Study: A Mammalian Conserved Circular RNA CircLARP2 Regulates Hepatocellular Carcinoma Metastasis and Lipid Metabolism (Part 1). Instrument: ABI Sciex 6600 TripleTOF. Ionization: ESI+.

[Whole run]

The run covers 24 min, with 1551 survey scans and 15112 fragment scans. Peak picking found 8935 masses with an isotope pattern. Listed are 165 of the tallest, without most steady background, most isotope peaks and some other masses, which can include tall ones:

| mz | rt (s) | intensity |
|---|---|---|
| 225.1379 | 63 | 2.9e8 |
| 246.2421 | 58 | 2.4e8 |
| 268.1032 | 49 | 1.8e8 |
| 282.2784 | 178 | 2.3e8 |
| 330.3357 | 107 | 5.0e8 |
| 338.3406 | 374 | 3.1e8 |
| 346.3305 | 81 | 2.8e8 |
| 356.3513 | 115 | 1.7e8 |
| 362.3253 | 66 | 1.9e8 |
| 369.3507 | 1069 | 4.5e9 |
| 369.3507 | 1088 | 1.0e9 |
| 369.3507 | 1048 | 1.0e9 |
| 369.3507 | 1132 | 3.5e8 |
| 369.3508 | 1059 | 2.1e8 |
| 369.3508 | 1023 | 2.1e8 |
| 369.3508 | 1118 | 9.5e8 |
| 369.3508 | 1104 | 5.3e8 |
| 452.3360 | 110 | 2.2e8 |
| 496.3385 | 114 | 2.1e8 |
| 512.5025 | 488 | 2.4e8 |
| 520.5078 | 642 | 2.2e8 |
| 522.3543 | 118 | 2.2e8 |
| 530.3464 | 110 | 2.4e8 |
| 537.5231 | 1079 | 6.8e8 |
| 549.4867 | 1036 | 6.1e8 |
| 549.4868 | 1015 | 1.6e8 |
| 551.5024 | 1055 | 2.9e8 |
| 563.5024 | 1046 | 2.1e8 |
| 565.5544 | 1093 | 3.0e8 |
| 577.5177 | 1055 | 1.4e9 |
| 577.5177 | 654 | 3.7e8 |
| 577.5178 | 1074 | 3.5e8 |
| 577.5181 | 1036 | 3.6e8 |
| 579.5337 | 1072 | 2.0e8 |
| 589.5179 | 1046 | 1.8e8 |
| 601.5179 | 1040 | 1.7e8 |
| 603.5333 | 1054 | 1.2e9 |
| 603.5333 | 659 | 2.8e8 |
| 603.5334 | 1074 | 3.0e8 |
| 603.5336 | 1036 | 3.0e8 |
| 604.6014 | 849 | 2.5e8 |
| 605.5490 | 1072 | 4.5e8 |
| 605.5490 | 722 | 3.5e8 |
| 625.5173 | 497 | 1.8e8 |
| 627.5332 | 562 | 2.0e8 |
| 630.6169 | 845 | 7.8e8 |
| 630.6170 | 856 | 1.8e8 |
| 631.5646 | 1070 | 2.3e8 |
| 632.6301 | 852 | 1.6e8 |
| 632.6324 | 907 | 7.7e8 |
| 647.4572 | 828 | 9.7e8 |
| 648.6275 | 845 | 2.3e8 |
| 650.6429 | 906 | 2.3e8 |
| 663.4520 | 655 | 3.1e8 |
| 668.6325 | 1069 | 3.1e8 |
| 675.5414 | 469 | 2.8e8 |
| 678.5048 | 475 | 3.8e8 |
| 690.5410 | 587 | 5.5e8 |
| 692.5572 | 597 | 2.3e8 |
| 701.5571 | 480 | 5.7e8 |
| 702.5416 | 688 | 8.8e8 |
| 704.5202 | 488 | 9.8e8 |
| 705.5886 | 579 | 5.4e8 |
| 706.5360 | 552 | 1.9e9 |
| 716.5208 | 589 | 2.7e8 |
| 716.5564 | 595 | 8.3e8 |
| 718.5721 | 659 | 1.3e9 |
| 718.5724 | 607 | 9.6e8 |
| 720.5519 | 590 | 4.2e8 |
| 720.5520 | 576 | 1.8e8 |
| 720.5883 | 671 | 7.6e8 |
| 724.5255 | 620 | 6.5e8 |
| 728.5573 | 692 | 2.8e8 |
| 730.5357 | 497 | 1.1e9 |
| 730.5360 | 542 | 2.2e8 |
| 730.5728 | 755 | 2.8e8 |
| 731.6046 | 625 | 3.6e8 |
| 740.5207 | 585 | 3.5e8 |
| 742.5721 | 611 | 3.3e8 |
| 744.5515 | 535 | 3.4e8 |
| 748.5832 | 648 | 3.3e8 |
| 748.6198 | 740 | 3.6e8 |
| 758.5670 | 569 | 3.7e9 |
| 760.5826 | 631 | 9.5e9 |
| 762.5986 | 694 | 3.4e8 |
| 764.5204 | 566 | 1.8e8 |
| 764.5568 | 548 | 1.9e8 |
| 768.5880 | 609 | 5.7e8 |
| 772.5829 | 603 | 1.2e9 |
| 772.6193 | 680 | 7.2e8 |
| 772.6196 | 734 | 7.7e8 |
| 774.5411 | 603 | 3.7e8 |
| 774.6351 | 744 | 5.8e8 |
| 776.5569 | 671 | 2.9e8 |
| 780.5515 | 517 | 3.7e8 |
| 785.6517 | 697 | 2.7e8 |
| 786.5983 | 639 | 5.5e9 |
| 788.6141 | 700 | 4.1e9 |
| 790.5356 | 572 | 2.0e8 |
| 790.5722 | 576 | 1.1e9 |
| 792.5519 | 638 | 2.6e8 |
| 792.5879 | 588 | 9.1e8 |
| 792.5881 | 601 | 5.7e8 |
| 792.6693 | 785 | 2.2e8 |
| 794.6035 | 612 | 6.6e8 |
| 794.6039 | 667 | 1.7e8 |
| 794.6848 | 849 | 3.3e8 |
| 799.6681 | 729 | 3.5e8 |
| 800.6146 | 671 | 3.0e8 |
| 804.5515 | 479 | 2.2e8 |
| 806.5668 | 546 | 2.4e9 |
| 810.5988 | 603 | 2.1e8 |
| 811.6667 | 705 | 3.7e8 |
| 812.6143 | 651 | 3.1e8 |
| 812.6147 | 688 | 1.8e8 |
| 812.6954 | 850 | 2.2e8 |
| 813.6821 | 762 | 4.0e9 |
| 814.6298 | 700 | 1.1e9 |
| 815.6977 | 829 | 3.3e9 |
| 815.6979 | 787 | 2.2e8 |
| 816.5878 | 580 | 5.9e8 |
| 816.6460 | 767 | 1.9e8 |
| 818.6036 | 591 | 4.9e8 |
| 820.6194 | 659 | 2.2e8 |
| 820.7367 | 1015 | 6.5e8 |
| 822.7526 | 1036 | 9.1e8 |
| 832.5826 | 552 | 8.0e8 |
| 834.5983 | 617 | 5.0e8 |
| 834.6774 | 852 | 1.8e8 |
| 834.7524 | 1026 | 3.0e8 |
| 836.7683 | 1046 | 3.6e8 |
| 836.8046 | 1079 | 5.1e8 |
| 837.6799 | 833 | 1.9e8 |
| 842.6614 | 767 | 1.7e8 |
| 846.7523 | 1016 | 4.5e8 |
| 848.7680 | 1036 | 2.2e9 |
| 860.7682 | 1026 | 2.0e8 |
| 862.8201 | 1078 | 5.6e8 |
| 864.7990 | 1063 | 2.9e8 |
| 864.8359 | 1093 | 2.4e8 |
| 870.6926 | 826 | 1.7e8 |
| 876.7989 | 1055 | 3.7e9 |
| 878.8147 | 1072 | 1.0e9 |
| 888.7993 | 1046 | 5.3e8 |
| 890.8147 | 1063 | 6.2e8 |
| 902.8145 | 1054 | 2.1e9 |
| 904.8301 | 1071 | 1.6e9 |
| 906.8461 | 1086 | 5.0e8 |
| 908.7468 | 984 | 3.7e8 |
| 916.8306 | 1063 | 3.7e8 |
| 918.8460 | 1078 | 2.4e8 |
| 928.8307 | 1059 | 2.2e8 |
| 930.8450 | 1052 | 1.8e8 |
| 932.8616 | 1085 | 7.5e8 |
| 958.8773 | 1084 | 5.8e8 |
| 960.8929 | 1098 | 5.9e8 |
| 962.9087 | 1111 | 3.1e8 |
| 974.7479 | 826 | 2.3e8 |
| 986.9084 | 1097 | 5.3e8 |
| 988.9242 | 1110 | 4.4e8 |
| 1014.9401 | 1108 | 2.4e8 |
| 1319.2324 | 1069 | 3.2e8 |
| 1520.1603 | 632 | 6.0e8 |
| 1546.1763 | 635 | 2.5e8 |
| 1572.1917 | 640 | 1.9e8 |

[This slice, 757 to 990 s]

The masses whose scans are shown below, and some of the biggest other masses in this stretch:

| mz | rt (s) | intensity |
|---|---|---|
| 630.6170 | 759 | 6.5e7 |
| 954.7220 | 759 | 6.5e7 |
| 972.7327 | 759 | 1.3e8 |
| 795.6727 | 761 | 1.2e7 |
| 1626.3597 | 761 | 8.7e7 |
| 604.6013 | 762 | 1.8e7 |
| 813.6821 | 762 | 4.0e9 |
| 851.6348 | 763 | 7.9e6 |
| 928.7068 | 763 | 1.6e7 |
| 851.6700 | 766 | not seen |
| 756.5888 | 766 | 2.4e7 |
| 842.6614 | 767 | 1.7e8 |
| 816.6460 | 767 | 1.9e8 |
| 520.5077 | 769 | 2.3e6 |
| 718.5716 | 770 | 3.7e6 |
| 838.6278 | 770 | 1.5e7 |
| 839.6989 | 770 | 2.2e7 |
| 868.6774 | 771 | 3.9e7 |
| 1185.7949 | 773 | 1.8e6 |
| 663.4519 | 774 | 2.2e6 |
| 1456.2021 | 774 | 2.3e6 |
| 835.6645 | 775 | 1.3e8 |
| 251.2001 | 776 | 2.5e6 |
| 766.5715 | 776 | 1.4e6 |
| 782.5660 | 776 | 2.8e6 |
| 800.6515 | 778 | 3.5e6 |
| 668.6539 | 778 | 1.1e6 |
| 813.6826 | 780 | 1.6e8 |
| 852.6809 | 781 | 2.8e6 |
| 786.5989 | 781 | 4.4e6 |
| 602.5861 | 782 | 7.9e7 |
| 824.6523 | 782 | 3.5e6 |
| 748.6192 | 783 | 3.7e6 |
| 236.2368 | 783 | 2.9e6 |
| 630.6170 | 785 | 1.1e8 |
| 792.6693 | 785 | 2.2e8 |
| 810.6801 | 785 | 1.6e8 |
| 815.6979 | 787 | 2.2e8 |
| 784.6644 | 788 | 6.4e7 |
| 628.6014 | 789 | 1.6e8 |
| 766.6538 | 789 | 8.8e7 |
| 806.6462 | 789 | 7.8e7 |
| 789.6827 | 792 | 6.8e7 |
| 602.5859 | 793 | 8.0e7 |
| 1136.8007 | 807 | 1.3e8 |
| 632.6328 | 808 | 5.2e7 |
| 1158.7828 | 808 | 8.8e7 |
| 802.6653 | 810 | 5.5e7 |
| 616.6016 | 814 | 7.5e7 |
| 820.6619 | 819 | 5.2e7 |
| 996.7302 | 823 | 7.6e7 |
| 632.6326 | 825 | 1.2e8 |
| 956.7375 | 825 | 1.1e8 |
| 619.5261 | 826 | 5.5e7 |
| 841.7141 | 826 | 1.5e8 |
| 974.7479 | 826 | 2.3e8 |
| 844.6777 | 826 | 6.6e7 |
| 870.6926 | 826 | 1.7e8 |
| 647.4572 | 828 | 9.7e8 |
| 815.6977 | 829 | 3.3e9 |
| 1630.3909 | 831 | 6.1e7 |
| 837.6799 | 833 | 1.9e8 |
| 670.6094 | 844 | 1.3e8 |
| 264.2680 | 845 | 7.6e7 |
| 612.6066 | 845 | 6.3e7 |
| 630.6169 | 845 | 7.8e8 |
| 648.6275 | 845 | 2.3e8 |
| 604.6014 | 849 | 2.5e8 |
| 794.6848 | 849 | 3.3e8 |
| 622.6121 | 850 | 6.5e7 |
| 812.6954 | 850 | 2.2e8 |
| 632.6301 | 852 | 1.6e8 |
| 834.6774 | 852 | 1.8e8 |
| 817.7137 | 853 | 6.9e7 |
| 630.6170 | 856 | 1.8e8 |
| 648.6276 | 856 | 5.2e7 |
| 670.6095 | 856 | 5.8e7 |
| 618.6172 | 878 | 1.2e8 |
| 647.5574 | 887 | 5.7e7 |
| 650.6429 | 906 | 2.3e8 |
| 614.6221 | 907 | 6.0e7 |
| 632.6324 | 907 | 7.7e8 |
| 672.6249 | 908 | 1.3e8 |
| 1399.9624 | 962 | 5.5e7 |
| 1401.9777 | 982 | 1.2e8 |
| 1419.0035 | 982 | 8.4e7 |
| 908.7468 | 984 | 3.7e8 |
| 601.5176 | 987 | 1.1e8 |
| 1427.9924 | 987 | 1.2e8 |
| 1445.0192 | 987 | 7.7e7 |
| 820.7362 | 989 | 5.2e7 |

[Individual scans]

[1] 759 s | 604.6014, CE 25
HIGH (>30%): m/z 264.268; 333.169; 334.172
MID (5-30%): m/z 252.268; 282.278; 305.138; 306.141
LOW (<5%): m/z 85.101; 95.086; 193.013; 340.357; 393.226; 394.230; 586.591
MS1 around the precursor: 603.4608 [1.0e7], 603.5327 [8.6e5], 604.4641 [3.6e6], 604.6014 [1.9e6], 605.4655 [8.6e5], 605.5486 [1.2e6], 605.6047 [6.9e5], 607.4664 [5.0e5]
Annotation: A weak lead: Cer 40:1;O2, C40H79NO3, [M+H-H2O]+. The spectrum may be mixed.
Assigned peaks:
- m/z 586.591 C40H76NO+ (loss of H2O)
- m/z 282.278 C18H36NO+
- m/z 264.268 C18H34N+
- m/z 252.268 C17H34N+

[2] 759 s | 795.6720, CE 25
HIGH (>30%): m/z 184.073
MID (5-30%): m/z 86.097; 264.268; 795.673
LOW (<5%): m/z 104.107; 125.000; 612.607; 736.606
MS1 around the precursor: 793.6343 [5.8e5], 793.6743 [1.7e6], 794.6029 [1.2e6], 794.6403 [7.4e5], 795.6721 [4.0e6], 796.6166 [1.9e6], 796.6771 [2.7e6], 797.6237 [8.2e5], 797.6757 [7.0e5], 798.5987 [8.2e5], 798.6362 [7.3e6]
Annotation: A weak lead: SM 42:2;O2, C47H93N2O6P, [M+H-H2O]+. Another ion of the same compound would help confirm this.
Assigned peaks:
- m/z 795.673 precursor
- m/z 612.607 C42H78NO+
- m/z 264.268 C18H34N+
- m/z 184.073 C5H15NO4P+
- m/z 86.097 C5H12N+

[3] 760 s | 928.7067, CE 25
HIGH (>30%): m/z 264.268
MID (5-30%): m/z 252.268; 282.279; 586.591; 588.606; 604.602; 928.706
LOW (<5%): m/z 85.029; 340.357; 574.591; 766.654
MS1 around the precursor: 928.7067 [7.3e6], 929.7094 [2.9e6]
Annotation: A weak lead: Hex2Cer 40:1;O2, C52H99NO13, [M+H-H2O]+.
Assigned peaks:
- m/z 928.706 precursor
- m/z 604.602 C40H78NO2+
- m/z 588.606 C40H78NO+
- m/z 586.591 C40H76NO+
- m/z 282.279 C18H36NO+
- m/z 264.268 C18H34N+
- m/z 252.268 C17H34N+

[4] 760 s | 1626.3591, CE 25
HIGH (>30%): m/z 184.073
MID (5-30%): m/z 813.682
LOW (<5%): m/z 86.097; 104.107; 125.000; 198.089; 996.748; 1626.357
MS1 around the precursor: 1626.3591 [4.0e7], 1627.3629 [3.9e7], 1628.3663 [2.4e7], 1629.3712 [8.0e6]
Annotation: Elutes with scan 2, and the two masses fit one molecule, C47H93N2O6P, as [M+H-H2O]+ there and [2M+H]+ here. Lipid SM 42:2;O2 (C47H93N2O6P, [2M+H]+); chains and positions are not fixed. Another ion of the same compound would help confirm this.

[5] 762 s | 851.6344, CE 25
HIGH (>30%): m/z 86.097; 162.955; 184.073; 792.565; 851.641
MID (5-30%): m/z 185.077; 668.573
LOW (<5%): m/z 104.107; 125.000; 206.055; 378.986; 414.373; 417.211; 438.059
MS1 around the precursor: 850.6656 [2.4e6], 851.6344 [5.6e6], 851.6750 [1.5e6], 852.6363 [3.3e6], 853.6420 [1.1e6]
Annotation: Neutral losses: C3H9N to 792.565. Fragments with one fitting formula: 86.097 C5H12N+.

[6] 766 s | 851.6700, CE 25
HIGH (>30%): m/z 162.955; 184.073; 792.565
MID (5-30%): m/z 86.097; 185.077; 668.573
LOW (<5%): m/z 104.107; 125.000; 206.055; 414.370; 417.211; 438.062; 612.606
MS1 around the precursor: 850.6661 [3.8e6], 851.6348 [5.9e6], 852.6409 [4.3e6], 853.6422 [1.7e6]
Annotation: A weak lead: PC O-42:5, C50H92NO7P, [M+H]+. The selected precursor is its M+1 isotope peak.

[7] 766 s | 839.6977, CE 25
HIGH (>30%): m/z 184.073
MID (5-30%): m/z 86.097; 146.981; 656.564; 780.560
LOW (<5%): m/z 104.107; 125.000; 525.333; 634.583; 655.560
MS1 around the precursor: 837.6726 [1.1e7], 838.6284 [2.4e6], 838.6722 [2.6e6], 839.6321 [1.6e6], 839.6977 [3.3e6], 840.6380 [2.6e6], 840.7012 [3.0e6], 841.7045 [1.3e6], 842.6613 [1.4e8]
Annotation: Ion C49H96N2O6P+, likely [M+H]+ of C49H95N2O6P; structure open.
Assigned peaks:
- m/z 184.073 C5H15NO4P+
- m/z 86.097 C5H12N+

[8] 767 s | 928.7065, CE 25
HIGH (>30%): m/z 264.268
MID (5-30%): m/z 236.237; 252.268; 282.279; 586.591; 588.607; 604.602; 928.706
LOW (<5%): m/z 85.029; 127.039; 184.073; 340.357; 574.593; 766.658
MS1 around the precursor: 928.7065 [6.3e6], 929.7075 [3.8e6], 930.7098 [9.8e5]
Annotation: A weak lead: Hex2Cer 40:1;O2, C52H99NO13, [M+H-H2O]+.
Assigned peaks:
- m/z 928.706 precursor
- m/z 604.602 C40H78NO2+
- m/z 588.607 C40H78NO+
- m/z 586.591 C40H76NO+
- m/z 282.279 C18H36NO+
- m/z 264.268 C18H34N+
- m/z 252.268 C17H34N+
- m/z 236.237 C16H30N+

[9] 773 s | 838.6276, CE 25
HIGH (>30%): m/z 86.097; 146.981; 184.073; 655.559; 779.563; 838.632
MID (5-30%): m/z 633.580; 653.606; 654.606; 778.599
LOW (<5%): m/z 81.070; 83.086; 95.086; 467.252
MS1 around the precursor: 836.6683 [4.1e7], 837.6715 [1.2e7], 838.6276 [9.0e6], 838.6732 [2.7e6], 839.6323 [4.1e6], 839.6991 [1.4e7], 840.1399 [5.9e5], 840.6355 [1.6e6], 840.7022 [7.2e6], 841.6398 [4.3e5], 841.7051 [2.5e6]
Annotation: Lipid PC 38:1 (C46H90NO8P, [M+Na]+); chains and positions are not fixed. Another ion of the same compound would help confirm this.
Assigned peaks:
- m/z 838.632 precursor
- m/z 654.606 C40H80NO5+
- m/z 653.606 C41H81O5+
- m/z 633.580 C39H78NaO4+
- m/z 146.981 C2H5NaO4P+
- m/z 86.097 C5H12N+

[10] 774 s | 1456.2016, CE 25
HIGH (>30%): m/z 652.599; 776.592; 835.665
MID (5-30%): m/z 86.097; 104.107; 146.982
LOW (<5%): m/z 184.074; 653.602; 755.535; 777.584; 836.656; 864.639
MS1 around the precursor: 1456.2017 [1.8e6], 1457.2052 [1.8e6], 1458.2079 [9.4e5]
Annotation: Fragments with one fitting formula: 104.107 C5H14NO+, 86.097 C5H12N+.

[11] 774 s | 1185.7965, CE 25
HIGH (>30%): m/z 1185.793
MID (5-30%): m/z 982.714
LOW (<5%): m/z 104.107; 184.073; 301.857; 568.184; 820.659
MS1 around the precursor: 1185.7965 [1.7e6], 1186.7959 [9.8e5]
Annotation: [M+Na]+ of C61H114N2O18; a weak lead is GA2 d18:1/23:0, CCCCCCCCCCCCCC=CC(O)C(COC1OC(CO)C(OC2OC(CO)C(OC3OC(CO)C(O)C(O)C3NC(C)=O)C(O)C2O)C(O)C1O)NC(=O)CCCCCCCCCCCCCCCCCCCCCC or something close to it. Class: Sphingolipids. Another ion of the same compound would help confirm this.
Assigned peaks:
- m/z 1185.793 precursor
- m/z 982.714 C53H101NNaO13+
- m/z 104.107 C5H14NO+

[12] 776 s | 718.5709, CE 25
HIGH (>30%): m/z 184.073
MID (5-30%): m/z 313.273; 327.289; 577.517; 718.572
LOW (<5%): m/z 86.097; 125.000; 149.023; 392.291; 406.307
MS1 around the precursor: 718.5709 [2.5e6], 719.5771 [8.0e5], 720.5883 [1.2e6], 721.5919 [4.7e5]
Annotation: [M+H]+ of PC O-32:1, C40H80NO7P (rule-based lipid annotation).
Assigned peaks:
- m/z 718.572 precursor
- m/z 327.289 C20H39O3+
- m/z 313.273 C19H37O3+
- m/z 184.073 C5H15NO4P+

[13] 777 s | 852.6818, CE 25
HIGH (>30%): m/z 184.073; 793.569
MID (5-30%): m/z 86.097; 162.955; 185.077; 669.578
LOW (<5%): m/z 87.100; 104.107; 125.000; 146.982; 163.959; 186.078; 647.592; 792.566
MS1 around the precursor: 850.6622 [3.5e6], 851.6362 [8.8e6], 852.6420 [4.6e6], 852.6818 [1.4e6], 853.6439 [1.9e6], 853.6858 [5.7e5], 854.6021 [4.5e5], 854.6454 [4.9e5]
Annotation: Ion C50H95NO7P+, likely [M+H]+ of C50H94NO7P; structure open. Class: Glycerophospholipids.
Assigned peaks:
- m/z 184.073 C5H15NO4P+
- m/z 86.097 C5H12N+

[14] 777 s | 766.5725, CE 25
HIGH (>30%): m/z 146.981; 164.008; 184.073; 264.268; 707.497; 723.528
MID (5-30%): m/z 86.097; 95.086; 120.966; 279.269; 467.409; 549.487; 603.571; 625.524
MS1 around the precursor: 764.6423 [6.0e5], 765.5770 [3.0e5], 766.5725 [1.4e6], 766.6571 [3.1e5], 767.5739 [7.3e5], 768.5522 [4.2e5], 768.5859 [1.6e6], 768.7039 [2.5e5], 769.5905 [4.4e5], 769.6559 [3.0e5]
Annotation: Ion formula C44H81NO7P+; adduct and structure open. A better scan would help confirm this.

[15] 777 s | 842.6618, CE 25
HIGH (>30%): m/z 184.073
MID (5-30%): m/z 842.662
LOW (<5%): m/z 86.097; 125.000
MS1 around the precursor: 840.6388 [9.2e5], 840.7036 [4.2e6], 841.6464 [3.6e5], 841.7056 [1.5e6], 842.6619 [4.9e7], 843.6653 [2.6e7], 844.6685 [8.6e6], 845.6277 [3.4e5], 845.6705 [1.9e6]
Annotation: Ion C48H93NO8P+, likely [M+H]+ of C48H92NO8P; structure open. Class: Glycerophospholipids.
Assigned peaks:
- m/z 842.662 precursor
- m/z 184.073 C5H15NO4P+

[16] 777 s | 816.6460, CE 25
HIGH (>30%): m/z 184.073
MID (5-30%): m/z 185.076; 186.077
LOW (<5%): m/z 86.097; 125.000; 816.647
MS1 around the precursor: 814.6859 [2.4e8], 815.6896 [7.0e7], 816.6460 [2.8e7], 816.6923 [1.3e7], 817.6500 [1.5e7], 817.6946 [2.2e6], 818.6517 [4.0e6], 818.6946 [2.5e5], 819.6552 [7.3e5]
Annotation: Comes out with scan 9, and the two masses fit one molecule, C46H90NO8P, as [M+Na]+ there and [M+H]+ here. PC 38:1, C46H90NO8P, [M+H]+; phosphatidylcholine by its class-specific fragments.
Assigned peaks:
- m/z 816.647 precursor
- m/z 184.073 C5H15NO4P+

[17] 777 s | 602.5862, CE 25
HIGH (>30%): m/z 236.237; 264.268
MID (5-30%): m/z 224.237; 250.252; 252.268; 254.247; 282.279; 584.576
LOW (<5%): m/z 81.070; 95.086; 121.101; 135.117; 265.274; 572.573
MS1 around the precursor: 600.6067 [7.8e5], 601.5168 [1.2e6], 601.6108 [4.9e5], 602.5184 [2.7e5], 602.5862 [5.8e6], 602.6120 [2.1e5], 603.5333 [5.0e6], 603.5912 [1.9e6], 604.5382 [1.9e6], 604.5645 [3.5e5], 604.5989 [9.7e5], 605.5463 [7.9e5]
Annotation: Ion formula C40H76NO2+; adduct and structure open. Class: Sphingolipids.
Assigned peaks:
- m/z 584.576 C40H74NO+ (loss of H2O)
- m/z 282.279 C18H36NO+
- m/z 264.268 C18H34N+
- m/z 254.247 C16H32NO+
- m/z 252.268 C17H34N+
- m/z 250.252 C17H32N+
- m/z 236.237 C16H30N+
- m/z 224.237 C15H30N+

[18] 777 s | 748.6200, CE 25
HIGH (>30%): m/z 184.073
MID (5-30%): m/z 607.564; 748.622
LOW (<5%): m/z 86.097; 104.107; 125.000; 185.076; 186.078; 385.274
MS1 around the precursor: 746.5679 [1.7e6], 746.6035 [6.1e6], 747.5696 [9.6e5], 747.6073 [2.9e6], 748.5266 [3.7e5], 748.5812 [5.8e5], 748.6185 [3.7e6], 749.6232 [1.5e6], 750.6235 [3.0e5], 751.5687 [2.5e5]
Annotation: [M+H]+ of PC O-34:0, C42H86NO7P (rule-based lipid annotation).
Assigned peaks:
- m/z 748.622 precursor
- m/z 184.073 C5H15NO4P+

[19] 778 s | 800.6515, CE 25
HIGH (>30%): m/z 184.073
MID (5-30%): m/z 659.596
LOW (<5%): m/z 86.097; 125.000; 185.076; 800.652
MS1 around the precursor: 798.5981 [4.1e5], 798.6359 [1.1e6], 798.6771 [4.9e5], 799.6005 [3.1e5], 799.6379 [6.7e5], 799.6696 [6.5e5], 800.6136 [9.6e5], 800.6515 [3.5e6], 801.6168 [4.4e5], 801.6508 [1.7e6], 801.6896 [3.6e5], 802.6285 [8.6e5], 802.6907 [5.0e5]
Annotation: ether phosphatidylcholine; PC O-38:2; C46H90NO7P; [M+H]+. Only the total of carbons and double bonds is known.
Assigned peaks:
- m/z 800.652 precursor
- m/z 659.596 C43H79O4+
- m/z 184.073 C5H15NO4P+

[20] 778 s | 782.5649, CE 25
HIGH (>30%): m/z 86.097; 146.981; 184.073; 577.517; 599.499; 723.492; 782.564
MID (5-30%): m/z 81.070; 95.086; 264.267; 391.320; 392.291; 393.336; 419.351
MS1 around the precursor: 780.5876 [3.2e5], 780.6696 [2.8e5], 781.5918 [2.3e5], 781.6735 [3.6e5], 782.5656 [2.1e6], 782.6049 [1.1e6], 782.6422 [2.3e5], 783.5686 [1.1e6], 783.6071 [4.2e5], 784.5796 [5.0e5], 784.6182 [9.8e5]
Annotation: Lipid PC 34:1 (C42H82NO8P, [M+Na]+); chains and positions are not fixed.
Assigned peaks:
- m/z 782.564 precursor
- m/z 723.492 C39H73NaO8P+ (loss of C3H9N)
- m/z 577.517 C35H70NaO4+
- m/z 419.351 C25H48NaO3+
- m/z 264.267 C16H35NNa+
- m/z 146.981 C2H5NaO4P+
- m/z 95.086 C7H11+
- m/z 86.097 C5H12N+
- m/z 81.070 C6H9+

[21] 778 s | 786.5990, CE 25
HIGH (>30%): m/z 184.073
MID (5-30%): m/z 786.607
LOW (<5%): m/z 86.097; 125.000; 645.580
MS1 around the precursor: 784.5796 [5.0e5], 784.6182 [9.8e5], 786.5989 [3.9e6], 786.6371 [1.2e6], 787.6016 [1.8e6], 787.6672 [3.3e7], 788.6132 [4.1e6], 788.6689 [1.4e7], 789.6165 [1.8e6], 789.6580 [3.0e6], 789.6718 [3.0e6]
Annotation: Ion formula C44H85NO8P+; adduct and structure open. Class: Glycerophospholipids.
Assigned peaks:
- m/z 786.607 precursor
- m/z 184.073 C5H15NO4P+

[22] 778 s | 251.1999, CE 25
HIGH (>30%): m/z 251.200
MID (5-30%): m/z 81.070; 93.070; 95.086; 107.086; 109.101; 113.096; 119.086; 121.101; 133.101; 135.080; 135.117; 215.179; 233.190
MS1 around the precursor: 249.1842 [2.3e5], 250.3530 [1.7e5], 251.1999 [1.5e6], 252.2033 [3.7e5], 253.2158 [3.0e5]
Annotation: Ion formula C16H27O2+; adduct and structure open.
Assigned peaks:
- m/z 251.200 precursor
- m/z 233.190 C16H25O+ (loss of H2O)
- m/z 215.179 C16H23+ (loss of 2 H2O)
- m/z 135.117 C10H15+
- m/z 135.080 C9H11O+
- m/z 133.101 C10H13+
- m/z 121.101 C9H13+
- m/z 119.086 C9H11+
- m/z 113.096 C7H13O+
- m/z 109.101 C8H13+
- m/z 107.086 C8H11+
- m/z 95.086 C7H11+
- m/z 93.070 C7H9+
- m/z 81.070 C6H9+

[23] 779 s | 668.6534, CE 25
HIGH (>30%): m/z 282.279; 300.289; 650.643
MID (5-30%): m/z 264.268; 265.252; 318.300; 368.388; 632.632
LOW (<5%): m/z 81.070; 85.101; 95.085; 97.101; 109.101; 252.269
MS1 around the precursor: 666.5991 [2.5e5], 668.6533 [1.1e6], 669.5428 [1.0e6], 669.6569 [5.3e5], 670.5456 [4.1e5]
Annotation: Ion formula C42H86NO4+; adduct and structure open. Class: Sphingolipids.
Assigned peaks:
- m/z 650.643 C42H84NO3+ (loss of H2O)
- m/z 632.632 C42H82NO2+ (loss of 2 H2O)
- m/z 368.388 C24H50NO+
- m/z 318.300 C18H40NO3+
- m/z 300.289 C18H38NO2+
- m/z 282.279 C18H36NO+
- m/z 265.252 C18H33O+
- m/z 264.268 C18H34N+

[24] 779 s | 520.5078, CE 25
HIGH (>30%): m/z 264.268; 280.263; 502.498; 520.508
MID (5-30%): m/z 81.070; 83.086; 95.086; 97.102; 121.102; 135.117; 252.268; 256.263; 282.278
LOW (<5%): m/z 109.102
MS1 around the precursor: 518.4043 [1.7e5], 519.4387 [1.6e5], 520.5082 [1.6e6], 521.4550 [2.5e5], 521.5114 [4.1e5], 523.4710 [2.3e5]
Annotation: Level 3: Cer 18:1;O2/16:0 | C34H67NO3 | [M+H-H2O]+.
Assigned peaks:
- m/z 520.508 precursor
- m/z 502.498 C34H64NO+ (loss of H2O)
- m/z 280.263 C18H34NO+
- m/z 264.268 C18H34N+
- m/z 256.263 C16H34NO+
- m/z 252.268 C17H34N+
- m/z 135.117 C10H15+
- m/z 121.102 C9H13+
- m/z 109.102 C8H13+
- m/z 97.102 C7H13+
- m/z 95.086 C7H11+
- m/z 83.086 C6H11+
- m/z 81.070 C6H9+

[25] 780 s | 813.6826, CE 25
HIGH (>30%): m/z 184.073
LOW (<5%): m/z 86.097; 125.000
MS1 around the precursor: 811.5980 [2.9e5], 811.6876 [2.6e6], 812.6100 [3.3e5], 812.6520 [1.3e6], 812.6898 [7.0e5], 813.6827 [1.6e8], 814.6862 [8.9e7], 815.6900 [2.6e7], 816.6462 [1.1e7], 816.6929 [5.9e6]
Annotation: Ion C47H94N2O6P+, likely [M+H]+ of C47H93N2O6P; structure open. Class: Sphingolipids.
Assigned peaks:
- m/z 184.073 C5H15NO4P+

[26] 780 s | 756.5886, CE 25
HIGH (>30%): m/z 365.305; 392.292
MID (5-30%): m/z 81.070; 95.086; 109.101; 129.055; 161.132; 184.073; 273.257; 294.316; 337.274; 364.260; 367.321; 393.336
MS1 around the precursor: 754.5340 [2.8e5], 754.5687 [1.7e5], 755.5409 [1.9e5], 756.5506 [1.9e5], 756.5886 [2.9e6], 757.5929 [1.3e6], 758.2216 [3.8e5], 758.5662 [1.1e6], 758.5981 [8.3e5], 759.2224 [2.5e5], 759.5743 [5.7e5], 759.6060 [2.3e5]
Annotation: Ion formula C43H83NO7P+; adduct and structure open. Class: Glycerophospholipids.
Assigned peaks:
- m/z 393.336 C25H45O3+
- m/z 392.292 C20H43NO4P+
- m/z 367.321 C23H43O3+
- m/z 365.305 C23H41O3+
- m/z 364.260 C18H39NO4P+
- m/z 337.274 C21H37O3+
- m/z 294.316 C20H40N+
- m/z 273.257 C20H33+
- m/z 184.073 C5H15NO4P+
- m/z 161.132 C12H17+
- m/z 129.055 C6H9O3+
- m/z 109.101 C8H13+
- m/z 95.086 C7H11+
- m/z 81.070 C6H9+

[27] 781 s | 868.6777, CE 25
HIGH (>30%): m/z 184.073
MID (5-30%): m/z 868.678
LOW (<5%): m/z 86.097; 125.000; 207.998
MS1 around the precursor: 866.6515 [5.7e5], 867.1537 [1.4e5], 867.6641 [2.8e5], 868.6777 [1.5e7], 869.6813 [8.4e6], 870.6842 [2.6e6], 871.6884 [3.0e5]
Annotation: Ion C50H95NO8P+, likely [M+H]+ of C50H94NO8P; structure open. Class: Glycerophospholipids.
Assigned peaks:
- m/z 868.678 precursor
- m/z 184.073 C5H15NO4P+

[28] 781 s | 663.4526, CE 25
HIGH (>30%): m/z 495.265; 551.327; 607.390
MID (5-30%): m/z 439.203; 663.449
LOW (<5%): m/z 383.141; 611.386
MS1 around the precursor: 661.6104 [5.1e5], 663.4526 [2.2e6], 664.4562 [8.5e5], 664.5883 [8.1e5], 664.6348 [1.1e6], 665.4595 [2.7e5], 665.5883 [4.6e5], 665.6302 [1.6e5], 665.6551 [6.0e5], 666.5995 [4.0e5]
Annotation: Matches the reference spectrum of Tris(2,4-di-tert-butylphenyl)phosphate. Formula C42H63O4P, ion [M+H]+, structure CC(C)(C)c1ccc(OP(=O)(Oc2ccc(C(C)(C)C)cc2C(C)(C)C)Oc2ccc(C(C)(C)C)cc2C(C)(C)C)c(C(C)(C)C)c1. (Organic acids and derivatives / Organic phosphoric acids and derivatives).
Assigned peaks:
- m/z 663.449 precursor
- m/z 607.390 C38H56O4P+ (loss of C4H8)
- m/z 551.327 C34H48O4P+
- m/z 495.265 C30H40O4P+
- m/z 439.203 C26H32O4P+
- m/z 383.141 C22H24O4P+

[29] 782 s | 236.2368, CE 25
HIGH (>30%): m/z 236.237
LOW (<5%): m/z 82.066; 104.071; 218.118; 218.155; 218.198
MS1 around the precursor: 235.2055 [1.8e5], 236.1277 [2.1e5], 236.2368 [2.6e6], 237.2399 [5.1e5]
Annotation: Best ion formula, uncertain: C16H30N+.

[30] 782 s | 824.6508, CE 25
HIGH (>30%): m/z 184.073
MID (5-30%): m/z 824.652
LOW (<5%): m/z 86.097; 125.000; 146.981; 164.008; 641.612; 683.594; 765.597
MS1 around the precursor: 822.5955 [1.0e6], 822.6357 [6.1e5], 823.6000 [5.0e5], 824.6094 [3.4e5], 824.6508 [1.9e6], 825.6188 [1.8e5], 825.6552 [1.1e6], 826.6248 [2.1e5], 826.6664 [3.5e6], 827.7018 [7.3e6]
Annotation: [M+H]+ of PC O-40:4, C48H90NO7P (rule-based lipid annotation).
Assigned peaks:
- m/z 824.652 precursor
- m/z 184.073 C5H15NO4P+

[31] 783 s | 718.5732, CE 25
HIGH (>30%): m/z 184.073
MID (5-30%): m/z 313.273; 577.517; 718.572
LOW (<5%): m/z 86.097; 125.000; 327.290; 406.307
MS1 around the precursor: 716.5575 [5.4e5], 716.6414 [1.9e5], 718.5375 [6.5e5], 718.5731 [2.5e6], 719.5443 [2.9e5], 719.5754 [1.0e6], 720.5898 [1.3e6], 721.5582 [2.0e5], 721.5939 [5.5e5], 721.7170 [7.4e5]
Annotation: Level 3: PC O-32:1 | C40H80NO7P | [M+H]+.
Assigned peaks:
- m/z 718.572 precursor
- m/z 313.273 C19H37O3+
- m/z 184.073 C5H15NO4P+

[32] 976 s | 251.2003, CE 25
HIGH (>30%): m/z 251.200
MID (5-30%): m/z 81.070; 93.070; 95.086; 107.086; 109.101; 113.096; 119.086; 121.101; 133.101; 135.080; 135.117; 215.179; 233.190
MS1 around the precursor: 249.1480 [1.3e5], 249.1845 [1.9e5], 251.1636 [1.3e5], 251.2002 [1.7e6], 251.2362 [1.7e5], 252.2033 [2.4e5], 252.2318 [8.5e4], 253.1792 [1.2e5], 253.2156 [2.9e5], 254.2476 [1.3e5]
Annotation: Ion formula C16H27O2+; adduct and structure open.
Assigned peaks:
- m/z 251.200 precursor
- m/z 233.190 C16H25O+ (loss of H2O)
- m/z 215.179 C16H23+ (loss of 2 H2O)
- m/z 135.117 C10H15+
- m/z 135.080 C9H11O+
- m/z 133.101 C10H13+
- m/z 121.101 C9H13+
- m/z 119.086 C9H11+
- m/z 113.096 C7H13O+
- m/z 109.101 C8H13+
- m/z 107.086 C8H11+
- m/z 95.086 C7H11+
- m/z 93.070 C7H9+
- m/z 81.070 C6H9+

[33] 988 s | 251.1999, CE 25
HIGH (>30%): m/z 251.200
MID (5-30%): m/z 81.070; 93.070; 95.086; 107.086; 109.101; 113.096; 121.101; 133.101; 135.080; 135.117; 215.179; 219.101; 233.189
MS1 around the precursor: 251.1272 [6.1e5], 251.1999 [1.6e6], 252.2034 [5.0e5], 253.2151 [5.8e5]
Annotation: Ion formula C16H27O2+; adduct and structure open.
Assigned peaks:
- m/z 251.200 precursor
- m/z 233.189 C16H25O+ (loss of H2O)
- m/z 215.179 C16H23+ (loss of 2 H2O)
- m/z 135.117 C10H15+
- m/z 135.080 C9H11O+
- m/z 133.101 C10H13+
- m/z 121.101 C9H13+
- m/z 113.096 C7H13O+
- m/z 109.101 C8H13+
- m/z 107.086 C8H11+
- m/z 95.086 C7H11+
- m/z 93.070 C7H9+
- m/z 81.070 C6H9+

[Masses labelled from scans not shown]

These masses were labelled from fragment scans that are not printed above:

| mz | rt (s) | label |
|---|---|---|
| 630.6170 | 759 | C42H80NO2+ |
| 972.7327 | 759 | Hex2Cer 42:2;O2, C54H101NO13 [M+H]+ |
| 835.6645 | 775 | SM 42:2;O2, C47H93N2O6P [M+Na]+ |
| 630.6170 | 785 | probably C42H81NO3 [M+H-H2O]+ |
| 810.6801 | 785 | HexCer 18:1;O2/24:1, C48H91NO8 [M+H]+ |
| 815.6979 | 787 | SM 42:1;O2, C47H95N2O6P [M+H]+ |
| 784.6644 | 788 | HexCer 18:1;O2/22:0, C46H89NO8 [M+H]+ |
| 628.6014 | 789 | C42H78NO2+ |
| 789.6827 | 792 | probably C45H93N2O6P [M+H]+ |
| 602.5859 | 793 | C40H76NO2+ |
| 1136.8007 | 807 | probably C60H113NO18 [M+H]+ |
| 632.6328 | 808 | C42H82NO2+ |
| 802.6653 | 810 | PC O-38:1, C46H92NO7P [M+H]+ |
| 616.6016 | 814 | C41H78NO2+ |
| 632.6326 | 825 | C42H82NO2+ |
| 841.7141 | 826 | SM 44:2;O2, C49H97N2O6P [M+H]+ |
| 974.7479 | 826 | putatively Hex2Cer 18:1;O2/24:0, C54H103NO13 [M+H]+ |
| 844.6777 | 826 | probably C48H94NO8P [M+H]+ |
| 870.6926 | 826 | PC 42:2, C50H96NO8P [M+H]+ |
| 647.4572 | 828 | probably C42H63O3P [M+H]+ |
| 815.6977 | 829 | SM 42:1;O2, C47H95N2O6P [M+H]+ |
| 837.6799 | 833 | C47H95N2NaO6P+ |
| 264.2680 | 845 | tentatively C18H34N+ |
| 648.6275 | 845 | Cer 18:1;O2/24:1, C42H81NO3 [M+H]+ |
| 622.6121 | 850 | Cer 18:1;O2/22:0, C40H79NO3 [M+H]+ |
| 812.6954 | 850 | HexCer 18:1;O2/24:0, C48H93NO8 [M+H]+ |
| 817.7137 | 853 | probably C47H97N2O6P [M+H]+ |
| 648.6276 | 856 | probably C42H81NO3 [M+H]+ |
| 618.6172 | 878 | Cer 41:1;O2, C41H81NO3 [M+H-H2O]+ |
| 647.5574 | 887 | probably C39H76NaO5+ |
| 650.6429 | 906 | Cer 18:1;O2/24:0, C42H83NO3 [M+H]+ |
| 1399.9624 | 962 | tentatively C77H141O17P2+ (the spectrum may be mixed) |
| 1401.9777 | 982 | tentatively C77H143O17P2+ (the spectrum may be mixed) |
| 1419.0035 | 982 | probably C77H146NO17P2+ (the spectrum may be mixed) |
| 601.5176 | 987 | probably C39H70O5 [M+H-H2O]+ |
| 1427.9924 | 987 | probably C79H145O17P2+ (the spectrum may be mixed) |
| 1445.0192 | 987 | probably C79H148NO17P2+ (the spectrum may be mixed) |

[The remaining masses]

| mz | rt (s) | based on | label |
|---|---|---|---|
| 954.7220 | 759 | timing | probably [M+H-H2O]+ of the molecule that gives 972.7327 (Hex2Cer 42:2;O2) |
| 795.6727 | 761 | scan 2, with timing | probably [M+H-H2O]+ of the molecule that gives 1626.3597 (likely SM 42:2;O2) |
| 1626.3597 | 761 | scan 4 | likely SM 42:2;O2, C47H93N2O6P [2M+H]+ |
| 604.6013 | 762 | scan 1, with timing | tentatively Cer 40:1;O2, C40H79NO3 [M+H-H2O]+ (the spectrum may be mixed), though it may just be an in-source fragment of the molecule that gives 928.7068 (tentatively Hex2Cer 40:1;O2) |
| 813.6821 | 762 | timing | probably [M+H]+ of the molecule that gives 1626.3597 (likely SM 42:2;O2) |
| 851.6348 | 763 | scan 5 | unlabelled |
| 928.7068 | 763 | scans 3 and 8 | tentatively Hex2Cer 40:1;O2, C52H99NO13 [M+H-H2O]+ |
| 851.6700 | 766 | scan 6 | perhaps an isotope peak of C50H93NO7P+ (not in the survey scan, so doubtful) |
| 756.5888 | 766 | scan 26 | C43H83NO7P+ |
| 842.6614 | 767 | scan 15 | probably C48H92NO8P [M+H]+ |
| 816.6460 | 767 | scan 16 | PC 38:1, C46H90NO8P [M+H]+ |
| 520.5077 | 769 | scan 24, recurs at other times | Cer 18:1;O2/16:0, C34H67NO3 [M+H-H2O]+ (perhaps background, or a peak's tail) |
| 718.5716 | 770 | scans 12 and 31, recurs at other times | PC O-32:1, C40H80NO7P [M+H]+ (perhaps background, or a peak's tail) |
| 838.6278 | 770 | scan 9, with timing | probably [M+Na]+ of the molecule that gives 816.6460 (PC 38:1) |
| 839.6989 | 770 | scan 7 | probably C49H95N2O6P [M+H]+ |
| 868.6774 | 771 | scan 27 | probably C50H94NO8P [M+H]+ |
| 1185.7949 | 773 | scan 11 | tentatively GA2 d18:1/23:0 or an isomer, C61H114N2O18 [M+Na]+ |
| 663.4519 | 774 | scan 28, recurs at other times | putatively Tris(2,4-di-tert-butylphenyl)phosphate, C42H63O4P [M+H]+, usually a lab contaminant (perhaps background, or a peak's tail) |
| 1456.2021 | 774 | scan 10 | unlabelled |
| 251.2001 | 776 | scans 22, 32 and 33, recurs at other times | C16H27O2+ (perhaps background, or a peak's tail) |
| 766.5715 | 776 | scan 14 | probably C44H81NO7P+ |
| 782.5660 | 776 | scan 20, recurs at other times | PC 34:1, C42H82NO8P [M+Na]+ (perhaps background, or a peak's tail) |
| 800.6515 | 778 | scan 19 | PC O-38:2, C46H90NO7P [M+H]+ |
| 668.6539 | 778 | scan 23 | C42H86NO4+ |
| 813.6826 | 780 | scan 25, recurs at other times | probably C47H93N2O6P [M+H]+ (perhaps background, or a peak's tail) |
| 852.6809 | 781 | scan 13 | probably C50H94NO7P [M+H]+ |
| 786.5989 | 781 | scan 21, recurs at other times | C44H85NO8P+ (perhaps background, or a peak's tail) |
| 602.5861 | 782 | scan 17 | C40H76NO2+ |
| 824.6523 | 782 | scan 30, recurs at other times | PC O-40:4, C48H90NO7P [M+H]+ (perhaps background, or a peak's tail) |
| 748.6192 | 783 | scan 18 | PC O-34:0, C42H86NO7P [M+H]+ |
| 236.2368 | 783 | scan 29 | tentatively C16H30N+ |
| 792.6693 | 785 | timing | probably [M+H-H2O]+ of the molecule that gives 810.6801 (HexCer 18:1;O2/24:1) |
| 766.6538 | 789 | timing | probably [M+H-H2O]+ of the molecule that gives 784.6644 (HexCer 18:1;O2/22:0) |
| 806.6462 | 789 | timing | probably [M+Na]+ of the molecule that gives 784.6644 (HexCer 18:1;O2/22:0) |
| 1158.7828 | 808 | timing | probably [M+Na]+ of the molecule that gives 1136.8007 (C60H113NO18) |
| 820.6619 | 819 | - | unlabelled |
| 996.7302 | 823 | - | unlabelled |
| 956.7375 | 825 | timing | probably [M+H-H2O]+ of the molecule that gives 974.7479 (putatively Hex2Cer 18:1;O2/24:0) |
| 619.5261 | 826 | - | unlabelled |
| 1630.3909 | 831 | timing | probably [2M+H]+ of the molecule that gives 815.6977 (SM 42:1;O2) |
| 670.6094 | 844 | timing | probably [M+Na]+ of the molecule that gives 648.6275 (Cer 18:1;O2/24:1) |
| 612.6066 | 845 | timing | probably [M+H-2H2O]+ of the molecule that gives 648.6275 (Cer 18:1;O2/24:1) |
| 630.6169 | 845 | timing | probably [M+H-H2O]+ of the molecule that gives 648.6275 (Cer 18:1;O2/24:1) |
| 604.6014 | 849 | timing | probably [M+H-H2O]+ of the molecule that gives 622.6121 (Cer 18:1;O2/22:0) |
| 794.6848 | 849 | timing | probably [M+H-H2O]+ of the molecule that gives 812.6954 (HexCer 18:1;O2/24:0) |
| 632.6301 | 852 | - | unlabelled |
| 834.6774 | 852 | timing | probably [M+Na]+ of the molecule that gives 812.6954 (HexCer 18:1;O2/24:0) |
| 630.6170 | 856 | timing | probably [M+H-H2O]+ of the molecule that gives 648.6276 (C42H81NO3) |
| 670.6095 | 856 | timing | probably [M+Na]+ of the molecule that gives 648.6276 (C42H81NO3) |
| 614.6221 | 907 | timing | probably [M+H-2H2O]+ of the molecule that gives 650.6429 (Cer 18:1;O2/24:0) |
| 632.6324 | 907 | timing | probably [M+H-H2O]+ of the molecule that gives 650.6429 (Cer 18:1;O2/24:0) |
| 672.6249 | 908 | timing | probably [M+Na]+ of the molecule that gives 650.6429 (Cer 18:1;O2/24:0) |
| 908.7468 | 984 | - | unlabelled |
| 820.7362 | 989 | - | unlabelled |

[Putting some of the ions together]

- At 759 s, 2 masses probably come from one molecule, Hex2Cer 42:2;O2 (C54H101NO13): 972.7327 [M+H]+ and 954.7220 [M+H-H2O]+.
- At 761 s, 3 masses probably come from one molecule, likely SM 42:2;O2 (C47H93N2O6P): 1626.3597 [2M+H]+, 813.6821 [M+H]+ and 795.6727 [M+H-H2O]+.
- At 767 s, 2 masses probably come from one molecule, PC 38:1 (C46H90NO8P): 816.6460 [M+H]+ and 838.6278 [M+Na]+.
- At 785 s, 2 masses probably come from one molecule, HexCer 18:1;O2/24:1 (C48H91NO8): 810.6801 [M+H]+ and 792.6693 [M+H-H2O]+.
- At 788 s, 3 masses probably come from one molecule, HexCer 18:1;O2/22:0 (C46H89NO8): 784.6644 [M+H]+, 806.6462 [M+Na]+ and 766.6538 [M+H-H2O]+.
- At 807 s, 2 masses probably come from one molecule, C60H113NO18: 1136.8007 [M+H]+ and 1158.7828 [M+Na]+.
- At 826 s, 2 masses probably come from one molecule, putatively Hex2Cer 18:1;O2/24:0 (C54H103NO13): 974.7479 [M+H]+ and 956.7375 [M+H-H2O]+.
- At 829 s, 2 masses probably come from one molecule, SM 42:1;O2 (C47H95N2O6P): 815.6977 [M+H]+ and 1630.3909 [2M+H]+.
- At 845 s, 4 masses probably come from one molecule, Cer 18:1;O2/24:1 (C42H81NO3): 648.6275 [M+H]+, 670.6094 [M+Na]+, 630.6169 [M+H-H2O]+ and 612.6066 [M+H-2H2O]+.
- At 850 s, 3 masses probably come from one molecule, HexCer 18:1;O2/24:0 (C48H93NO8): 812.6954 [M+H]+, 834.6774 [M+Na]+ and 794.6848 [M+H-H2O]+.
- At 850 s, 2 masses probably come from one molecule, Cer 18:1;O2/22:0 (C40H79NO3): 622.6121 [M+H]+ and 604.6014 [M+H-H2O]+.
- At 856 s, 3 masses probably come from one molecule, C42H81NO3: 648.6276 [M+H]+, 670.6095 [M+Na]+ and 630.6170 [M+H-H2O]+.
- At 906 s, 4 masses probably come from one molecule, Cer 18:1;O2/24:0 (C42H83NO3): 650.6429 [M+H]+, 672.6249 [M+Na]+, 632.6324 [M+H-H2O]+ and 614.6221 [M+H-2H2O]+.